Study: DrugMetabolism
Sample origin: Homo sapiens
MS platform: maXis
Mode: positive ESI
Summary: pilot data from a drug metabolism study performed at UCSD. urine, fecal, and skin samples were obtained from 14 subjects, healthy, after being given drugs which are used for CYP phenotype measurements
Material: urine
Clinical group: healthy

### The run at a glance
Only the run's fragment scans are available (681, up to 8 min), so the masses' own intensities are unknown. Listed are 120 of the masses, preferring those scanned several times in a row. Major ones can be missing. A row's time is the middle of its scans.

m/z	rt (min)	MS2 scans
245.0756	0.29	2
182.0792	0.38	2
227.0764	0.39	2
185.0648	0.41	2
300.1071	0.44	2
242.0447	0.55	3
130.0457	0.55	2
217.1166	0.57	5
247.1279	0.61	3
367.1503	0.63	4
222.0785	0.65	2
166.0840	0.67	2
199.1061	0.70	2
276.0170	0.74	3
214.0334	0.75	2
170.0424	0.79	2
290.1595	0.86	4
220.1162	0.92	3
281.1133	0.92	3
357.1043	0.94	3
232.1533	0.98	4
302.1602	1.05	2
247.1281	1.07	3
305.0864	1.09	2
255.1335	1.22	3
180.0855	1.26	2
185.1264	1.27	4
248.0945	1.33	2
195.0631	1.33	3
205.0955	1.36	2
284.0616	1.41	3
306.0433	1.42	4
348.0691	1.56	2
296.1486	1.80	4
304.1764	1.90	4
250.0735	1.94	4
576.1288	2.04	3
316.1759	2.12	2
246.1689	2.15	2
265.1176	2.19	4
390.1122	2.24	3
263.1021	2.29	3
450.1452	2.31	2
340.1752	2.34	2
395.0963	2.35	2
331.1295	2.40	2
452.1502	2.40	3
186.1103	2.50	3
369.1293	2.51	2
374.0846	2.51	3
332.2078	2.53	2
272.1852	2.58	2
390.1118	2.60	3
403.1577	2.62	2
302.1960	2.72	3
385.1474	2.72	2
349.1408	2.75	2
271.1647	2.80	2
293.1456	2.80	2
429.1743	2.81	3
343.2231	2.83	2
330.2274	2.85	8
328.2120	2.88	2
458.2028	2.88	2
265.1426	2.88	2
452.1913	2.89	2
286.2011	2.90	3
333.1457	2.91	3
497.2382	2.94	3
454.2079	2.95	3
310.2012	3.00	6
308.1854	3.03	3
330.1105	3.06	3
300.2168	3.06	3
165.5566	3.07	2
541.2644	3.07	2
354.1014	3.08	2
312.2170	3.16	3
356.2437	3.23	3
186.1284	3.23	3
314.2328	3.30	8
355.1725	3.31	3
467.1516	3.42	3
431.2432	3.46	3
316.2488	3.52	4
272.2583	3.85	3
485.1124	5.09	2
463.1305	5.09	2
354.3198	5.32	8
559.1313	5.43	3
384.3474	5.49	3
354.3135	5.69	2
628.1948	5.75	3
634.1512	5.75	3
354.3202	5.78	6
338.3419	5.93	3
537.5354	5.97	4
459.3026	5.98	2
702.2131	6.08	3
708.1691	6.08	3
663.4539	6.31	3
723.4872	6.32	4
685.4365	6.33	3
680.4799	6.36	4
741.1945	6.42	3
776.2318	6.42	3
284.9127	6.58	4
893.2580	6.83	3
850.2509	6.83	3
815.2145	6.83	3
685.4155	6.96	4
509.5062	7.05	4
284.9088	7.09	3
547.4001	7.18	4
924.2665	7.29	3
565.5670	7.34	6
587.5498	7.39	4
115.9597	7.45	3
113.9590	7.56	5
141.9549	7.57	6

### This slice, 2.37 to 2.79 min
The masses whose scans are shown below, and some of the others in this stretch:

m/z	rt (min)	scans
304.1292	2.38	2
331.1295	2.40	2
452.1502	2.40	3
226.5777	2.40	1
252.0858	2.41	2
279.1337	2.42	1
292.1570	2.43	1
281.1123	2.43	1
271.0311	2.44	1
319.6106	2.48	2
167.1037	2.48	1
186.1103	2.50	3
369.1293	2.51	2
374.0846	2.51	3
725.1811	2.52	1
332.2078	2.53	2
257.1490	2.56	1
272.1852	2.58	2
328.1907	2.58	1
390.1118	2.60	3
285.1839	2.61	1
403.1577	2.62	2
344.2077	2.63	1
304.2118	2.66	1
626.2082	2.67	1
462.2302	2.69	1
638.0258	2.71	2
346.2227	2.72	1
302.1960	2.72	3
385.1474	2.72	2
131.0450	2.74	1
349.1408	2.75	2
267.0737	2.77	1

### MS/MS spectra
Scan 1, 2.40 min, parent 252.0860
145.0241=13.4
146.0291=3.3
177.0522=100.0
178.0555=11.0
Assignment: Neutral losses: C2H5NO2 to 177.0522. Formula candidates: C10H13F3NO3+, score 0.25. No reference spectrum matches.

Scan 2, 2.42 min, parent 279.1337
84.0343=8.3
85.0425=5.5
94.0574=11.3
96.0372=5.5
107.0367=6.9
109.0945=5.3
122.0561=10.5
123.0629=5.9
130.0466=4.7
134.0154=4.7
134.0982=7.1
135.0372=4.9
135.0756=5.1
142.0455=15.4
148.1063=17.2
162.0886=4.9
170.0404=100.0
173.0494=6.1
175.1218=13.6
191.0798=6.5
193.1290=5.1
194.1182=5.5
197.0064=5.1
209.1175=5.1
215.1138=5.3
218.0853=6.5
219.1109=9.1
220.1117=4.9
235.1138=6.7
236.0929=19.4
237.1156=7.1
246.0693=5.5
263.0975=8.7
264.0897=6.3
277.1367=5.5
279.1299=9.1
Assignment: Best ion formula, uncertain: C14H19N2O4+. This scan alone may not settle the call. Some main peaks are unassigned, so the spectrum may be mixed.

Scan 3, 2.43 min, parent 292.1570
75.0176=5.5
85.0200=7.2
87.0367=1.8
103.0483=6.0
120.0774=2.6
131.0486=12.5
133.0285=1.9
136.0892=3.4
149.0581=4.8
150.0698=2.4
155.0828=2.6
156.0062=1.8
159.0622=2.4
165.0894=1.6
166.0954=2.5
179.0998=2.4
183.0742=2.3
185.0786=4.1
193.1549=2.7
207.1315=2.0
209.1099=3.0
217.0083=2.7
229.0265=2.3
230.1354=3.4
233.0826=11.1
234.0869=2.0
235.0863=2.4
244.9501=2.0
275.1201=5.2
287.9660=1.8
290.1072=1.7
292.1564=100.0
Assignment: Neutral losses: C3H9N to 233.0826. Fragments with one fitting formula: 103.0483 C3H7N2O2+. Formula: undetermined. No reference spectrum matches.

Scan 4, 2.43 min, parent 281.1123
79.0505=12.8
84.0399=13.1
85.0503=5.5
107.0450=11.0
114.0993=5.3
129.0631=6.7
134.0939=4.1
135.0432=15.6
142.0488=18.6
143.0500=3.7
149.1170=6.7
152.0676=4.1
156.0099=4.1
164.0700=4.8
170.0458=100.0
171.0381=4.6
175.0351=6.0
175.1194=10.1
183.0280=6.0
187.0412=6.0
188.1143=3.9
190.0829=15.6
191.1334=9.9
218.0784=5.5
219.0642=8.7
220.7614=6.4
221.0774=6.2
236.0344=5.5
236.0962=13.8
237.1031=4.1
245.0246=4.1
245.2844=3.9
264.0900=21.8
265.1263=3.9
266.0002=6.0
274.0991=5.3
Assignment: Best ion formula, uncertain: C13H17N2O5+. Confidence 0.58.
Assigned peaks: 107.0450: C2H7N2O3+ (loss of C11H10O2); 135.0432: C8H7O2+ (loss of C5H10N2O3); 142.0488: C6H8NO3+ (loss of C7H9NO2); 164.0700: C9H10NO2+ (loss of C4H7NO3); 170.0458: C7H8NO4+ (loss of C6H9NO); 171.0381: C6H7N2O4+ (loss of C7H10O); 175.0351: C5H7N2O5+ (loss of C8H10); 183.0280: C8H7O5+ (loss of C5H10N2); 218.0784: C12H12NO3+ (loss of CH5NO2); 219.0642: C12H11O4+ (loss of CH6N2O)
Possible structures for C13H16N2O5 [M+H]+ (probability): 5-amino-5-oxo-2-[(2-phenoxyacetyl)amino]pentanoic acid, NC(=O)CCC(NC(=O)COc1ccccc1)C(=O)O (in silico) (0.13); other (0.87)

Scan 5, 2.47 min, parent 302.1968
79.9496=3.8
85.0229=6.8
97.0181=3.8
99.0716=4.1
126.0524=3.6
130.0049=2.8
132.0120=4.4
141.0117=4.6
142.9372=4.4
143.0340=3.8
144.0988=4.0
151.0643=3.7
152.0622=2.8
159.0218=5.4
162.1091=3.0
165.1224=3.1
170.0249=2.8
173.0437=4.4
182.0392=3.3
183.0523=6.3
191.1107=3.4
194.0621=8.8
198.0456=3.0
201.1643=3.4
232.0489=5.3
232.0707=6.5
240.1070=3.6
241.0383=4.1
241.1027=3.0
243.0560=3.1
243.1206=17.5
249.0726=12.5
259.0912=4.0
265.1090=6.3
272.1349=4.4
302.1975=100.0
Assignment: Best ion formula, uncertain: C15H28NO5+. This scan alone may not settle the call.

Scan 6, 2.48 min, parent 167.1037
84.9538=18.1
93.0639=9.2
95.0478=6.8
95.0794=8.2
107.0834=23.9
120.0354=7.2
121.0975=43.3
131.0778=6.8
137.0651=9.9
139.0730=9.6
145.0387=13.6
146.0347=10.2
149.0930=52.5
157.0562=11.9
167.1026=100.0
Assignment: Neutral losses: H2O to 149.0930, C2H4 to 139.0730, CH2O2 to 121.0975, C2H4O2 to 107.0834. Formula: undetermined. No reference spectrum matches.

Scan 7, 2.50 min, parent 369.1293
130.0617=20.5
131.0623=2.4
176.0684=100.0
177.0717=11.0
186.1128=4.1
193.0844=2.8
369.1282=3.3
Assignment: Best ion formula, uncertain: C16H21N2O8+. Confidence 0.74.
Assigned peaks: 176.0684: C10H10NO2+ (loss of C6H11NO6); 186.1128: C9H16NO3+ (loss of C7H5NO5); 369.1282: precursor
Possible structures for C16H17NO8 [M+NH4]+ (probability): Indolylacetylglucuronide, O=C(Cc1c[nH]c2ccccc12)OC1OC(C(=O)O)C(O)C(O)C1O (0.23); O=C(O)Cc1cn(C2OC(C(=O)O)C(O)C(O)C2O)c2ccccc12 (in silico) (0.06); other (0.71)

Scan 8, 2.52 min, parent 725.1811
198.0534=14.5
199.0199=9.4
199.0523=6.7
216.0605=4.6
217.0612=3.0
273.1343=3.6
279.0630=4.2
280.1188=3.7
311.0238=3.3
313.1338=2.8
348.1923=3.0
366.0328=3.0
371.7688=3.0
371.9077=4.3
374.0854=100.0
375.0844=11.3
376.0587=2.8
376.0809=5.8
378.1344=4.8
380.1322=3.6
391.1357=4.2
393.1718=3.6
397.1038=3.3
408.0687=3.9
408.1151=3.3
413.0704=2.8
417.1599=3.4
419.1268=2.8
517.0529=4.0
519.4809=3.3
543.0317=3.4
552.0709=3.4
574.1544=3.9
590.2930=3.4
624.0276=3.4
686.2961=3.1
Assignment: Best ion formula, uncertain: C32H34N2NaO16+. This scan alone may not settle the call. Confidence 0.82.
Assigned peaks: 216.0605: C10H11NNaO3+

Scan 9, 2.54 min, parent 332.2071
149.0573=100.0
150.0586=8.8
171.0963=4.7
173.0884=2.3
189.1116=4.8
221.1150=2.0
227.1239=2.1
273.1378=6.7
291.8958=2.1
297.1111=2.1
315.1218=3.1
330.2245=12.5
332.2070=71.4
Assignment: Best ion formula, uncertain: C16H30NO6+. This scan alone may not settle the call. Some main peaks are unassigned, so the spectrum may be mixed.

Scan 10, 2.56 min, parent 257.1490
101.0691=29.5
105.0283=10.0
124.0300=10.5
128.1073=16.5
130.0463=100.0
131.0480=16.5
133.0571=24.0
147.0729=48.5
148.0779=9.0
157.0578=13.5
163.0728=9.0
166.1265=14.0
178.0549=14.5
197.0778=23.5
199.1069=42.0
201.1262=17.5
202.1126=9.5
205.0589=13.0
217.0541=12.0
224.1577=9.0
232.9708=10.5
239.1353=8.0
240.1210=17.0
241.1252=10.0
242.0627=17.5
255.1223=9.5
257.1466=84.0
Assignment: Ion C12H21N2O4+, likely [M+H]+ of C12H20N2O4; structure open. Some main peaks are unassigned, so the spectrum may be mixed.

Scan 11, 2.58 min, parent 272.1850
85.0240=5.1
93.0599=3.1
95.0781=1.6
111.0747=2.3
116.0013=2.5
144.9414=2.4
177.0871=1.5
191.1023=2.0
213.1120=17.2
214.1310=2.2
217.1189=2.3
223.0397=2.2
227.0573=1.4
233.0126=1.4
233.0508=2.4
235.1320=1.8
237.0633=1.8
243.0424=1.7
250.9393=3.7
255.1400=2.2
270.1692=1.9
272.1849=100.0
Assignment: Ion formula C14H26NO4+; adduct and structure open. This scan alone may not settle the call.

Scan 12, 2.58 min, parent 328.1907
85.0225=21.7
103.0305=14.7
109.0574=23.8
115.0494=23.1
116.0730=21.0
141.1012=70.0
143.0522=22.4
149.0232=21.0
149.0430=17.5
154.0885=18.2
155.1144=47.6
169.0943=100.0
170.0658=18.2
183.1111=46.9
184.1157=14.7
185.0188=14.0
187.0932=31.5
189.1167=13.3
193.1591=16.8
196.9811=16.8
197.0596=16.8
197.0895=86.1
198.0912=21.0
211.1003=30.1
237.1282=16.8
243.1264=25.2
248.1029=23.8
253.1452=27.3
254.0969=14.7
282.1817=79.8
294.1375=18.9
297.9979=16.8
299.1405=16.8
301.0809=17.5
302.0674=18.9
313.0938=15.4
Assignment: Best ion formula, uncertain: C20H26NO3+.

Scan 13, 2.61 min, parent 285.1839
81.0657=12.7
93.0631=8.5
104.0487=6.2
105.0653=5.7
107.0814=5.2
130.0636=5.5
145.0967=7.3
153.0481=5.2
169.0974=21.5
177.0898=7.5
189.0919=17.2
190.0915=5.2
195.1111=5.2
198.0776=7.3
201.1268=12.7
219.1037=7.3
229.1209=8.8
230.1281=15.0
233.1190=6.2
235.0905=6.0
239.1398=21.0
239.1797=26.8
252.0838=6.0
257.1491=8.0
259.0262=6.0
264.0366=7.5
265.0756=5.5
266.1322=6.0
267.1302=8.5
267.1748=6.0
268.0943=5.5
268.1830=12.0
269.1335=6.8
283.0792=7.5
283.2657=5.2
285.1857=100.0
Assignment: Best ion formula, uncertain: C19H25O2+.

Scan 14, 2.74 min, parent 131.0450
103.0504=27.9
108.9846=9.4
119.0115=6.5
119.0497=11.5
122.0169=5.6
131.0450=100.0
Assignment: Best ion formula, uncertain: C4H7N2O3+.

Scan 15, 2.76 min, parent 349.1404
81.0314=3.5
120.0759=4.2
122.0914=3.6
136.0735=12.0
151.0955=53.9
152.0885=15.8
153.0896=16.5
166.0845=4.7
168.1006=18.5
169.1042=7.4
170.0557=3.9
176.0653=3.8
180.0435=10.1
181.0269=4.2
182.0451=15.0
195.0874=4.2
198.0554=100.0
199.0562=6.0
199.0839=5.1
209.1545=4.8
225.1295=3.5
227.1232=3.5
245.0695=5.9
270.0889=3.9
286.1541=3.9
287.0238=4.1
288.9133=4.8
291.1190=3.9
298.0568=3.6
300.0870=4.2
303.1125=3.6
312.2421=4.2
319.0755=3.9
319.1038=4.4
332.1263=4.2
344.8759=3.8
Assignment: Best ion formula, uncertain: C20H22NaO4+. This ion alone may not settle the call. Some main peaks are unassigned, so the spectrum may be mixed.

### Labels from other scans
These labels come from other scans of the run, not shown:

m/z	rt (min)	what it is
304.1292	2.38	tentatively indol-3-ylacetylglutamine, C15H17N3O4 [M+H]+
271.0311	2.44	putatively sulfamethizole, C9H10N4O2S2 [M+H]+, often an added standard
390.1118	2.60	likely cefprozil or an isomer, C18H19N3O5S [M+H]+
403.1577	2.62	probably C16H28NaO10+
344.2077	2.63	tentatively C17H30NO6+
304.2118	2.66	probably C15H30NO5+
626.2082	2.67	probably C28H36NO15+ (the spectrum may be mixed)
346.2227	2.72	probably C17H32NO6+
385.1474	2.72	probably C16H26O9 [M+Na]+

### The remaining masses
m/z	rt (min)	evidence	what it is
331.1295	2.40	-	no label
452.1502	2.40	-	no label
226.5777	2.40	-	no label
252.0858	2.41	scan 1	no label
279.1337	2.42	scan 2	tentatively C14H19N2O4+ (the spectrum may be mixed)
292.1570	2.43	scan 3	no label
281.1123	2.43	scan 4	tentatively C13H17N2O5+
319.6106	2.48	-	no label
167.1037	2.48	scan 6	no label
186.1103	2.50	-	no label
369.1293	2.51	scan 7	tentatively C16H21N2O8+
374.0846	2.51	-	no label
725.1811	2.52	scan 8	tentatively C32H34N2NaO16+
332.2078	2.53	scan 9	tentatively C16H30NO6+ (the spectrum may be mixed)
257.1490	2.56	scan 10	probably C12H20N2O4 [M+H]+ (the spectrum may be mixed)
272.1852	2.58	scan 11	probably C14H26NO4+
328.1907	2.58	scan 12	tentatively C20H26NO3+
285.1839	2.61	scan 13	tentatively C19H25O2+
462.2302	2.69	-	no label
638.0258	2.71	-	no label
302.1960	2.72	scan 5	tentatively C15H28NO5+
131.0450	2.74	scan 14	tentatively C4H7N2O3+
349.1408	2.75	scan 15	tentatively C20H22NaO4+ (the spectrum may be mixed)
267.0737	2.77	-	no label